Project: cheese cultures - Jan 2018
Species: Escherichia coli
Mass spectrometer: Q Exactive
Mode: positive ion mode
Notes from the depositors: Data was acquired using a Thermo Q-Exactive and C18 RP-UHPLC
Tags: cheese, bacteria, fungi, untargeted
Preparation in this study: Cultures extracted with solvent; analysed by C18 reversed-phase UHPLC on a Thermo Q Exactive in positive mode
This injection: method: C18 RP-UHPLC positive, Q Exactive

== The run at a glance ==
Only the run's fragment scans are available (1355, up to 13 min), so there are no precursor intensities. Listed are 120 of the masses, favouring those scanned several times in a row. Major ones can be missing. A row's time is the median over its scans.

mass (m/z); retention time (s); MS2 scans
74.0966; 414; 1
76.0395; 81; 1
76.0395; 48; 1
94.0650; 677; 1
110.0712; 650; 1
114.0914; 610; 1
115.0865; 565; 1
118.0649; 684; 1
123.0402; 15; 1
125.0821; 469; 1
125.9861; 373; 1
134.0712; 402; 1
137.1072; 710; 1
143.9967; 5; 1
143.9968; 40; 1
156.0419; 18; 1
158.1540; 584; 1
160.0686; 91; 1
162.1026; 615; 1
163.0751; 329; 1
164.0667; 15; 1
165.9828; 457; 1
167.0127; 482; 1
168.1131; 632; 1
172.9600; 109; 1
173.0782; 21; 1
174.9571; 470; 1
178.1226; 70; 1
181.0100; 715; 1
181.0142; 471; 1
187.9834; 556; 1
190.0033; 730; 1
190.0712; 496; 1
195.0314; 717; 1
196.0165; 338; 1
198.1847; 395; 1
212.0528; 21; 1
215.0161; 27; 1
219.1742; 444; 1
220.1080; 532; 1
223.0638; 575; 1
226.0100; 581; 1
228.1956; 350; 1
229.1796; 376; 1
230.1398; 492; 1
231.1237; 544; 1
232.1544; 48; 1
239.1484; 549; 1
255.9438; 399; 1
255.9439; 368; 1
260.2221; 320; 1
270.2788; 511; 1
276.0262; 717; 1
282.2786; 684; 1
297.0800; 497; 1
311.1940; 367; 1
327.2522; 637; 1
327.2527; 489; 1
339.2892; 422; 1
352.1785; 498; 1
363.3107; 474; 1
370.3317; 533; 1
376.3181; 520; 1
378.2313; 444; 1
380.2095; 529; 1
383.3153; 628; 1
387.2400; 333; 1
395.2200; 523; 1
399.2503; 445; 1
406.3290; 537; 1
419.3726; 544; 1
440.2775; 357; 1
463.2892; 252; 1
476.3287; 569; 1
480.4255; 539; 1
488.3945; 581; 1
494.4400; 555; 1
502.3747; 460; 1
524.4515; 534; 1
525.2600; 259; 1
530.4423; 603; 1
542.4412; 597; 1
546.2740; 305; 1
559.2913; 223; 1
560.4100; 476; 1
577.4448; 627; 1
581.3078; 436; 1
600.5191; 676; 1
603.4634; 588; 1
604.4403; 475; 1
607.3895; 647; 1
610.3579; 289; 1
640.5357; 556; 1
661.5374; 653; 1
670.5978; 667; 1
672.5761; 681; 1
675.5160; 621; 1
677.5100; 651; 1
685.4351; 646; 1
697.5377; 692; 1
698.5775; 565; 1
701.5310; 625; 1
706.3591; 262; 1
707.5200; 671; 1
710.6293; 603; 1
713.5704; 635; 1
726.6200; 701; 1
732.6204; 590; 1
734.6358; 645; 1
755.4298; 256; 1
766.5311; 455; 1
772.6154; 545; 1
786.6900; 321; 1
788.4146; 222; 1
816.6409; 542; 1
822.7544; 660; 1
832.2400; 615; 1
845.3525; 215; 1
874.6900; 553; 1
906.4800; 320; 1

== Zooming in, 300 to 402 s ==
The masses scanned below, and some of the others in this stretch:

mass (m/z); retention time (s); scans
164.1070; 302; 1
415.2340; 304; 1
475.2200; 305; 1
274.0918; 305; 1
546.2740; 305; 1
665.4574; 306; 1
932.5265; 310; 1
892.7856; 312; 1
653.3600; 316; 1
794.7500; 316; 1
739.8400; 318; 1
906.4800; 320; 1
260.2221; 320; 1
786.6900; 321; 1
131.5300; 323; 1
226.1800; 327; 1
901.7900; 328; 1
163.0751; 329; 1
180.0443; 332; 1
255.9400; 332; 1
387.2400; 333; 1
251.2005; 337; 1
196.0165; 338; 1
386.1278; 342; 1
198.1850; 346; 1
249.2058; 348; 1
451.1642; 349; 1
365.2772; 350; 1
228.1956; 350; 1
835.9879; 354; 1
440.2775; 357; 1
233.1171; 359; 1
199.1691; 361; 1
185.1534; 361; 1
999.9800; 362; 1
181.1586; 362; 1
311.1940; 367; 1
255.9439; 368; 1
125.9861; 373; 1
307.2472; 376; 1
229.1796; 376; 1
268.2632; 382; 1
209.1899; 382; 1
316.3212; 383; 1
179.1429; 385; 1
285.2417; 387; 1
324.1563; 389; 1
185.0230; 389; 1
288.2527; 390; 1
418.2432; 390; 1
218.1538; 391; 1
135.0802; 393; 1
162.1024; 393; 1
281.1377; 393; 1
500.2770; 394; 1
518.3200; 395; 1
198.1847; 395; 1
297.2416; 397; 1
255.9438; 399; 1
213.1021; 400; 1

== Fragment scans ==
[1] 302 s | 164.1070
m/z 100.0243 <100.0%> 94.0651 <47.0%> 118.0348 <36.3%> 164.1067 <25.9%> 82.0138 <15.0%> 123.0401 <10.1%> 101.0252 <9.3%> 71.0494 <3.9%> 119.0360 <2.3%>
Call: Ion formula probably C10H14NO+. Much of the strong signal is not assigned to this ion.

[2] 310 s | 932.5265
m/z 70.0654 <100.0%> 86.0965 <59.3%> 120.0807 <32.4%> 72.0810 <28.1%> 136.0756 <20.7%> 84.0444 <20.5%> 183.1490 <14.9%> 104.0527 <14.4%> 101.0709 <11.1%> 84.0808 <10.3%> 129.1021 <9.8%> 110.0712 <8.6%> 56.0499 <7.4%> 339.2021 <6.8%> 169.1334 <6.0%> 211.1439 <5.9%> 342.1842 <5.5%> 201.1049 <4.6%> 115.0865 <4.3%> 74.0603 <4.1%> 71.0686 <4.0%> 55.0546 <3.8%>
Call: By mass alone: 169.1334 C9H17N2O+, 136.0756 C8H10NO+, 129.1021 C6H13N2O+, 120.0807 C8H10N+, 110.0712 C5H8N3+, 101.0709 C4H9N2O+, 86.0965 C5H12N+, 84.0808 C5H10N+, 84.0444 C4H6NO+, 72.0810 C4H10N+, 70.0654 C4H8N+, 56.0499 C3H6N+.

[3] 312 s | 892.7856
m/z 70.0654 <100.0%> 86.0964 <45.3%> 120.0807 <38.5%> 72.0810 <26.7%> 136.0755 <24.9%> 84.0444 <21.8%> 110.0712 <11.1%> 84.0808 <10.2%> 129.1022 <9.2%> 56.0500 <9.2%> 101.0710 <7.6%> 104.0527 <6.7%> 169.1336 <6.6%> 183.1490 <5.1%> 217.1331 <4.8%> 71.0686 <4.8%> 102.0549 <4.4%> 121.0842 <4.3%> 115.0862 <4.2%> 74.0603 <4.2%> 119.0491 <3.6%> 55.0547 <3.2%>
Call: By mass alone: 169.1336 C9H17N2O+, 136.0755 C8H10NO+, 129.1022 C6H13N2O+, 120.0807 C8H10N+, 110.0712 C5H8N3+, 101.0710 C4H9N2O+, 86.0964 C5H12N+, 84.0808 C5H10N+, 84.0444 C4H6NO+, 72.0810 C4H10N+, 70.0654 C4H8N+, 56.0500 C3H6N+.

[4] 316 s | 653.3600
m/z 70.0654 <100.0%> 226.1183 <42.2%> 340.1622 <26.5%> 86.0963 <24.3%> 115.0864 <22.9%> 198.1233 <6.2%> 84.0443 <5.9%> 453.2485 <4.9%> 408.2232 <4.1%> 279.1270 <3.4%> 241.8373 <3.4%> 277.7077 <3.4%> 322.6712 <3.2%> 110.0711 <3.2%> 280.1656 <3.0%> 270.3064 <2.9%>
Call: Likely formula C29H48N8O9 ([M+H]+, ion C29H49N8O9+).
Annotated peaks: 70.0654 = C4H8N+; 84.0443 = C4H6NO+; 86.0963 = C5H12N+; 115.0864 = C5H11N2O+; 198.1233 = C9H16N3O2+; 226.1183 = C10H16N3O3+; 340.1622 = C14H22N5O5+

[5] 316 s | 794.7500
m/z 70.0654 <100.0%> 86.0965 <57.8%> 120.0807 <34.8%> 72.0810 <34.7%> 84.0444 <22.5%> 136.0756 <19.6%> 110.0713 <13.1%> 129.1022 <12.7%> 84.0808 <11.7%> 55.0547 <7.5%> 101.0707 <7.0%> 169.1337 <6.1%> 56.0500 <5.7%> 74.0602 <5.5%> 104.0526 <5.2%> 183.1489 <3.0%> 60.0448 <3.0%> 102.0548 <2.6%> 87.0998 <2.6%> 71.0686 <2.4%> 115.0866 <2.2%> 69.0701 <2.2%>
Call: By mass alone: 169.1337 C9H17N2O+, 136.0756 C8H10NO+, 129.1022 C6H13N2O+, 120.0807 C8H10N+, 110.0713 C5H8N3+, 101.0707 C4H9N2O+, 86.0965 C5H12N+, 84.0808 C5H10N+, 84.0444 C4H6NO+, 74.0602 C3H8NO+, 72.0810 C4H10N+, 70.0654 C4H8N+, 56.0500 C3H6N+, 55.0547 C4H7+.

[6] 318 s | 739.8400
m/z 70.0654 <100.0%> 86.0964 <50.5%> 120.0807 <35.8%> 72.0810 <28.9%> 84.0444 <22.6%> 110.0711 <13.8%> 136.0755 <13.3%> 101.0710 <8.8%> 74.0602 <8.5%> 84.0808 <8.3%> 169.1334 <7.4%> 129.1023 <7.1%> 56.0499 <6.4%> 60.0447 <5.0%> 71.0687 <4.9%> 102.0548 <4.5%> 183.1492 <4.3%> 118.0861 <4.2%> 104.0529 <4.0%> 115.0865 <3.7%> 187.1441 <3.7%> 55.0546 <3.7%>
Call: By mass alone: 136.0755 C8H10NO+, 129.1023 C6H13N2O+, 120.0807 C8H10N+, 110.0711 C5H8N3+, 101.0710 C4H9N2O+, 86.0964 C5H12N+, 84.0808 C5H10N+, 84.0444 C4H6NO+, 74.0602 C3H8NO+, 72.0810 C4H10N+, 70.0654 C4H8N+, 56.0499 C3H6N+.

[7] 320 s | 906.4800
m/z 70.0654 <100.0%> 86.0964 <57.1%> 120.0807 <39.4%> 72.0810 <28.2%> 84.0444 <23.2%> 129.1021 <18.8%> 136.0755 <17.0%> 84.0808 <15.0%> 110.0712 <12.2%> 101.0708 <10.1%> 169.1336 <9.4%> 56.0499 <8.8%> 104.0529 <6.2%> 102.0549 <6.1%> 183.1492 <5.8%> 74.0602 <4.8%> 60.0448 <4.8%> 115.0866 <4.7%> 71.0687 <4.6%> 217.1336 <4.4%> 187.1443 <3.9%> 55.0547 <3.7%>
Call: By mass alone: 169.1336 C9H17N2O+, 136.0755 C8H10NO+, 129.1021 C6H13N2O+, 120.0807 C8H10N+, 110.0712 C5H8N3+, 102.0549 C4H8NO2+, 101.0708 C4H9N2O+, 86.0964 C5H12N+, 84.0808 C5H10N+, 84.0444 C4H6NO+, 72.0810 C4H10N+, 70.0654 C4H8N+, 56.0499 C3H6N+.

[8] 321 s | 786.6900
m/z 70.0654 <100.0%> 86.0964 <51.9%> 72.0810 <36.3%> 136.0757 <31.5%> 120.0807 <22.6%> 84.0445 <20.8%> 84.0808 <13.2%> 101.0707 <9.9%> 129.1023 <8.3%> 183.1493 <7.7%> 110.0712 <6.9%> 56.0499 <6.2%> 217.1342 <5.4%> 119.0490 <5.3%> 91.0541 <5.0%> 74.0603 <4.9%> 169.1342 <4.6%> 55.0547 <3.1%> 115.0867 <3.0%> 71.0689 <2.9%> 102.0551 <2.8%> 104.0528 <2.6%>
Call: By mass alone: 136.0757 C8H10NO+, 129.1023 C6H13N2O+, 120.0807 C8H10N+, 110.0712 C5H8N3+, 101.0707 C4H9N2O+, 86.0964 C5H12N+, 84.0808 C5H10N+, 84.0445 C4H6NO+, 72.0810 C4H10N+, 70.0654 C4H8N+, 56.0499 C3H6N+.

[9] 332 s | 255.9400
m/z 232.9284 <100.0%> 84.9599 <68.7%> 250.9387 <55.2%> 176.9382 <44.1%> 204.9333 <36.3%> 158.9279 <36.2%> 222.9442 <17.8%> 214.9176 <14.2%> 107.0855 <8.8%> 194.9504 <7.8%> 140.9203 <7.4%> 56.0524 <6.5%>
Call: Likely inorganic or metal-containing ion.

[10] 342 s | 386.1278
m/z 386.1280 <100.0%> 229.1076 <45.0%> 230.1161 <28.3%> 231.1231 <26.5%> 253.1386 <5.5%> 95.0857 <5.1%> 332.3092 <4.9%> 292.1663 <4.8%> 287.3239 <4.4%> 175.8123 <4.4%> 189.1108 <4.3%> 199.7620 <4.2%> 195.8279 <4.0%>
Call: Likely formula C18H19N5O3S ([M+H]+, ion C18H20N5O3S+).
Structure candidates for C18H19N5O3S [M+H]+, most likely first: Nc1ccc(S(=O)(=O)Nc2nc3ccccc3nc2N2CCOCC2)cc1 (30%); not listed (70%)
Annotated peaks: 95.0857 = C7H11+; 229.1076 = C12H13N4O+; 230.1161 = C12H14N4O+•; 231.1231 = C12H15N4O+; 386.1280 = C18H20N5O3S+ precursor

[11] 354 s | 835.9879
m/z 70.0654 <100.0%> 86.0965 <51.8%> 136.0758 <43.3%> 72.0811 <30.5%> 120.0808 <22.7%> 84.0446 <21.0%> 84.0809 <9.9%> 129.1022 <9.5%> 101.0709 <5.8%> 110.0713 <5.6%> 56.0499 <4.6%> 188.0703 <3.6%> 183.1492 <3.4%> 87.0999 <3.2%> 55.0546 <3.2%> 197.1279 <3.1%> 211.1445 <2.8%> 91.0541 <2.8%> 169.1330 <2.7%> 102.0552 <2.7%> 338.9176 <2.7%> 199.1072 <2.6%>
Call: By mass alone: 136.0758 C8H10NO+, 129.1022 C6H13N2O+, 120.0808 C8H10N+, 110.0713 C5H8N3+, 101.0709 C4H9N2O+, 86.0965 C5H12N+, 84.0809 C5H10N+, 84.0446 C4H6NO+, 72.0811 C4H10N+, 70.0654 C4H8N+.

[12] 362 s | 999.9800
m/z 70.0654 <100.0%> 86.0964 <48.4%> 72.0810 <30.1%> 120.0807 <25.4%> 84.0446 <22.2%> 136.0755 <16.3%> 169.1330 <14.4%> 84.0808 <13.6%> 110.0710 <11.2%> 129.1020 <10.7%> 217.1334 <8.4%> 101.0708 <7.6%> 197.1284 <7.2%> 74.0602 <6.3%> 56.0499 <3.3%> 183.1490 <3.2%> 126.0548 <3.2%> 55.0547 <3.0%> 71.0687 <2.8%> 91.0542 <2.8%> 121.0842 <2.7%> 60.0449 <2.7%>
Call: By mass alone: 136.0755 C8H10NO+, 120.0807 C8H10N+, 110.0710 C5H8N3+, 101.0708 C4H9N2O+, 86.0964 C5H12N+, 84.0808 C5H10N+, 84.0446 C4H6NO+, 74.0602 C3H8NO+, 72.0810 C4H10N+, 70.0654 C4H8N+.

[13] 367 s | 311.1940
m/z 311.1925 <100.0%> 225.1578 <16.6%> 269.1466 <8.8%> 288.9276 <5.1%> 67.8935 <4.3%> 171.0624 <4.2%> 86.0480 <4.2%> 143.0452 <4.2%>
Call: Ion formula probably C14H28N2NaO4+.
Structure candidates for C14H28N2O4 [M+Na]+, most likely first: CC(C)OC(=O)NCCCCCCNC(=O)OC(C)C (17%); not listed (83%)
Annotated peaks: 143.0452 = C5H7N2O3+; 171.0624 = C6H12NaO4+; 225.1578 = C10H22N2NaO2+; 269.1466 = C11H22N2NaO4+; 311.1925 = C14H28N2NaO4+ precursor

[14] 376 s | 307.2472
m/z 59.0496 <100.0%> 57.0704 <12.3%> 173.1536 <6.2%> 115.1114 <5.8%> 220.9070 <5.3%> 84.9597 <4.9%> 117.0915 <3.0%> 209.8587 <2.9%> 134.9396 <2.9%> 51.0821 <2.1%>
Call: Likely formula C16H34O5 ([M+H]+, ion C16H35O5+).
Annotated peaks: 57.0704 = C4H9+; 59.0496 = C3H7O+; 115.1114 = C7H15O+; 173.1536 = C10H21O2+

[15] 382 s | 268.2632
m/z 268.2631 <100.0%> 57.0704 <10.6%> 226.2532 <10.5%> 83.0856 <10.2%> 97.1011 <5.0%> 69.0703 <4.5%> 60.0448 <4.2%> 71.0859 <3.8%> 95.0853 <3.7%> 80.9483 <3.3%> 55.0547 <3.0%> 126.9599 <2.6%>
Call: Composition C17H34NO+; not identified further.
Annotated peaks: 55.0547 = C4H7+; 57.0704 = C4H9+; 60.0448 = C2H6NO+; 69.0703 = C5H9+; 71.0859 = C5H11+; 83.0856 = C6H11+; 95.0853 = C7H11+; 97.1011 = C7H13+; 226.2532 = C15H32N+; 268.2631 = C17H34NO+ precursor

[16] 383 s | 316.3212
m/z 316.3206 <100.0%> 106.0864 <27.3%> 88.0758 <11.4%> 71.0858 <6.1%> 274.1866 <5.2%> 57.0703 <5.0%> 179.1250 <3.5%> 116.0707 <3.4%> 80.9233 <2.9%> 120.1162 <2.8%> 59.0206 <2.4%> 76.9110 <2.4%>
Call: Composition C19H42NO2+; not identified further.
Annotated peaks: 57.0703 = C4H9+; 71.0858 = C5H11+; 316.3206 = C19H42NO2+ precursor

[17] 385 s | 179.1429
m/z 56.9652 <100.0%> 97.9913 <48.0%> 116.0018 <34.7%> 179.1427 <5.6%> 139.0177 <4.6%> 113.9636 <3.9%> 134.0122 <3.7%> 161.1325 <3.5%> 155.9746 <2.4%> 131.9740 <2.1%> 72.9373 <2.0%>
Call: Ion formula probably C12H19O+. The call may need more than this one scan. Much of the strong signal is not assigned to this ion.

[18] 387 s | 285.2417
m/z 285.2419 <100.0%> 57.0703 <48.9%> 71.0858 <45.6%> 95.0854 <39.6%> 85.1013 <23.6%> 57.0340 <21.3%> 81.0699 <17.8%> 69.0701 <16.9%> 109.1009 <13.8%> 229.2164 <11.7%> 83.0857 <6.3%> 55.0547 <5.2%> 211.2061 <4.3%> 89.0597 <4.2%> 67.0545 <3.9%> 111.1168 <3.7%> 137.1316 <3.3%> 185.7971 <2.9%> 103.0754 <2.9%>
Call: Ion formula probably C17H33O3+.
Annotated peaks: 55.0547 = C4H7+; 57.0340 = C3H5O+; 57.0703 = C4H9+; 67.0545 = C5H7+; 69.0701 = C5H9+; 71.0858 = C5H11+; 81.0699 = C6H9+; 83.0857 = C6H11+; 85.1013 = C6H13+; 95.0854 = C7H11+; 103.0754 = C5H11O2+; 109.1009 = C8H13+; 111.1168 = C8H15+; 137.1316 = C10H17+; 211.2061 = C14H27O+; 229.2164 = C14H29O2+; 285.2419 = C17H33O3+ precursor

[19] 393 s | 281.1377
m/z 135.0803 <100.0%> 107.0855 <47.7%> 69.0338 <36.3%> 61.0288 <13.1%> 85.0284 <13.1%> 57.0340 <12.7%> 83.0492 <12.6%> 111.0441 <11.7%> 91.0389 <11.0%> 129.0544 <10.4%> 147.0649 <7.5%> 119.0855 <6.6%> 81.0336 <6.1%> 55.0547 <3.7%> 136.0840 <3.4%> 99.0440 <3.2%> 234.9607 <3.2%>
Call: Composition C15H21O5+; not identified further.
Structure candidates for C15H22O6 [M+H-H2O]+, most likely first: Cc1ccc(C2OC(CO)C(O)C(C(O)CO)O2)cc1C (27%); Cc1ccc(C2OCC(O)C(C(O)C(O)CO)O2)cc1C (9%); Cc1ccc(C2OCC(O)C(C(O)C(O)CO)O2)c(C)c1 (7%); not listed (57%)
Annotated peaks: 57.0340 = C3H5O+; 61.0288 = C2H5O2+; 69.0338 = C4H5O+; 81.0336 = C5H5O+; 83.0492 = C5H7O+; 85.0284 = C4H5O2+; 91.0389 = C3H7O3+; 107.0855 = C8H11+; 111.0441 = C6H7O2+; 119.0855 = C9H11+; 129.0544 = C6H9O3+; 135.0803 = C9H11O+; 147.0649 = C6H11O4+

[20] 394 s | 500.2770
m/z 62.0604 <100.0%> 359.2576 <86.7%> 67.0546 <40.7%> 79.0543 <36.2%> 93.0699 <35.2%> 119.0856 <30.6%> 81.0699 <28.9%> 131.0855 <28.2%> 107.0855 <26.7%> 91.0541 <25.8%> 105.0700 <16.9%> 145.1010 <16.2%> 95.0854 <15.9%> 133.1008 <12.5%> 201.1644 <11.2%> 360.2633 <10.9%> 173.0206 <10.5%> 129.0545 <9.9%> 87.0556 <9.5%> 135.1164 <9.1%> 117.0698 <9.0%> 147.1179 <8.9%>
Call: Level 3: LPE 20:5 | C25H42NO7P | [M+H]+. The chain is known only by its carbons and double bonds.
Annotated peaks: 62.0604 = C2H8NO+; 67.0546 = C5H7+; 79.0543 = C6H7+; 81.0699 = C6H9+; 91.0541 = C7H7+; 93.0699 = C7H9+; 95.0854 = C7H11+; 105.0700 = C8H9+; 107.0855 = C8H11+; 117.0698 = C9H9+; 119.0856 = C9H11+; 129.0545 = C6H9O3+; 131.0855 = C10H11+; 133.1008 = C10H13+; 135.1164 = C10H15+; 145.1010 = C11H13+; 173.0206 = C3H10O6P+; 201.1644 = C15H21+; 359.2576 = C23H35O3+

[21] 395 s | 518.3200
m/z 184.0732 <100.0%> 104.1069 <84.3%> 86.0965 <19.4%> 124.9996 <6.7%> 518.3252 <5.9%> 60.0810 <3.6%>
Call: Tentative formulas, best first: C24H50NNaO7P+, score 0.70. The first would be C24H50NO7P as [M+Na]+. If C24H50NNaO7P+: fragments: 104.1069 C5H14NO+, 86.0965 C5H12N+.

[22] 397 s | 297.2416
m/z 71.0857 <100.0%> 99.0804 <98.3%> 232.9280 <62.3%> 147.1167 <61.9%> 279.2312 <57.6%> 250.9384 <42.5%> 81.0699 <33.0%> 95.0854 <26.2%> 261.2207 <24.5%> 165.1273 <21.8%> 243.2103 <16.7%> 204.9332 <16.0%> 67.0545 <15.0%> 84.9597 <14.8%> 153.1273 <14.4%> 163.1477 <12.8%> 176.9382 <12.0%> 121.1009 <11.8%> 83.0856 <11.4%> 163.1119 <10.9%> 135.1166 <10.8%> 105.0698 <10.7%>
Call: Composition C18H33O3+; not identified further.
Annotated peaks: 67.0545 = C5H7+; 71.0857 = C5H11+; 81.0699 = C6H9+; 83.0856 = C6H11+; 95.0854 = C7H11+; 99.0804 = C6H11O+; 105.0698 = C8H9+; 121.1009 = C9H13+; 135.1166 = C10H15+; 147.1167 = C11H15+; 153.1273 = C10H17O+; 163.1119 = C11H15O+; 163.1477 = C12H19+; 165.1273 = C11H17O+; 243.2103 = C18H27+; 261.2207 = C18H29O+; 279.2312 = C18H31O2+

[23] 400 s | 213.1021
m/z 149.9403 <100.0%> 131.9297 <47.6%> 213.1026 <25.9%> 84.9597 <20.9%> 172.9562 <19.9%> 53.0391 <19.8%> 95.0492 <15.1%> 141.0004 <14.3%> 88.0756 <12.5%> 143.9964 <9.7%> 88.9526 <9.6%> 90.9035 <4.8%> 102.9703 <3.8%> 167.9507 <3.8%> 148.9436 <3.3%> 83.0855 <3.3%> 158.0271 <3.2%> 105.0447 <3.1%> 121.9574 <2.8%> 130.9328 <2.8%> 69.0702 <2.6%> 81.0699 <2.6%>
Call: By mass alone: 95.0492 C6H7O+, 88.0756 C4H10NO+, 53.0391 C4H5+.

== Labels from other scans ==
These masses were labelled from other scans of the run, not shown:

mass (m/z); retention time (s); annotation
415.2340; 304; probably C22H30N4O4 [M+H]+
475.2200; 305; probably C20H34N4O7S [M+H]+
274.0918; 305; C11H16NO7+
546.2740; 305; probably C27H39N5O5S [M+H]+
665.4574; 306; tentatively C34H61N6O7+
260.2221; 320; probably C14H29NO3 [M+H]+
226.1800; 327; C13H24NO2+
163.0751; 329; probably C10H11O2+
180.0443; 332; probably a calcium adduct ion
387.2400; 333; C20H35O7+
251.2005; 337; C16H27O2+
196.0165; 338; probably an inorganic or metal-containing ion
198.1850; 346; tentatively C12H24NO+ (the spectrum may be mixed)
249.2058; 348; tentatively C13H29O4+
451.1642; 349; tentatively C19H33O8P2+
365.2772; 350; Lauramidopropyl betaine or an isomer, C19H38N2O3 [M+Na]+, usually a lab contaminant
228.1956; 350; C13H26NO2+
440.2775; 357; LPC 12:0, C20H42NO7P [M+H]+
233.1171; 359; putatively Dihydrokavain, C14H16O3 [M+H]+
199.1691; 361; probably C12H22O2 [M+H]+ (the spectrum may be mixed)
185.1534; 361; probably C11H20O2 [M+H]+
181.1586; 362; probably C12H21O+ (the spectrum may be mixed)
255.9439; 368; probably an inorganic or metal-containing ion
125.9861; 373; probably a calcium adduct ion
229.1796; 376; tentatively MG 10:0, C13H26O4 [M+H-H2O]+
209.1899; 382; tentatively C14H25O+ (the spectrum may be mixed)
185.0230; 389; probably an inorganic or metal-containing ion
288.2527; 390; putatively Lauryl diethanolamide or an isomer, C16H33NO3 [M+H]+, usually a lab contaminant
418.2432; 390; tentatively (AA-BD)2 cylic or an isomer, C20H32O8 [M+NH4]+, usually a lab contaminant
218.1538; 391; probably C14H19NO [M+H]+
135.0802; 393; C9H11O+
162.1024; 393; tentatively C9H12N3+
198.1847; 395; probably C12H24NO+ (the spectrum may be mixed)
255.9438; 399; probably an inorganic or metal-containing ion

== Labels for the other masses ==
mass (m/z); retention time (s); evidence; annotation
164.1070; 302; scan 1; tentatively C10H14NO+ (the spectrum may be mixed)
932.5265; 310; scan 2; not assigned
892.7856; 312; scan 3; not assigned
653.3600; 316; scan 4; probably C29H48N8O9 [M+H]+
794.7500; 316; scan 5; not assigned
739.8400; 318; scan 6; not assigned
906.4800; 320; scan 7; not assigned
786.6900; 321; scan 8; not assigned
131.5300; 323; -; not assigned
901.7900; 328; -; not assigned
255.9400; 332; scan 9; probably an inorganic or metal-containing ion
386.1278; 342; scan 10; probably C18H19N5O3S [M+H]+
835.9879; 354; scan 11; not assigned
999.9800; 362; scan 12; not assigned
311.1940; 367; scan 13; tentatively C14H28N2NaO4+
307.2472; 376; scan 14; probably C16H34O5 [M+H]+
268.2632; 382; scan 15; C17H34NO+
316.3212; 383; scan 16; C19H42NO2+
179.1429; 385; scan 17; tentatively C12H19O+ (the spectrum may be mixed)
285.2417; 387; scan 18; tentatively C17H33O3+
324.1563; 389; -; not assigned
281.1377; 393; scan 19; C15H21O5+
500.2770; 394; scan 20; LPE 20:5, C25H42NO7P [M+H]+
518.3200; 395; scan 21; not assigned
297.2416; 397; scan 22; C18H33O3+
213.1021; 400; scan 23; not assigned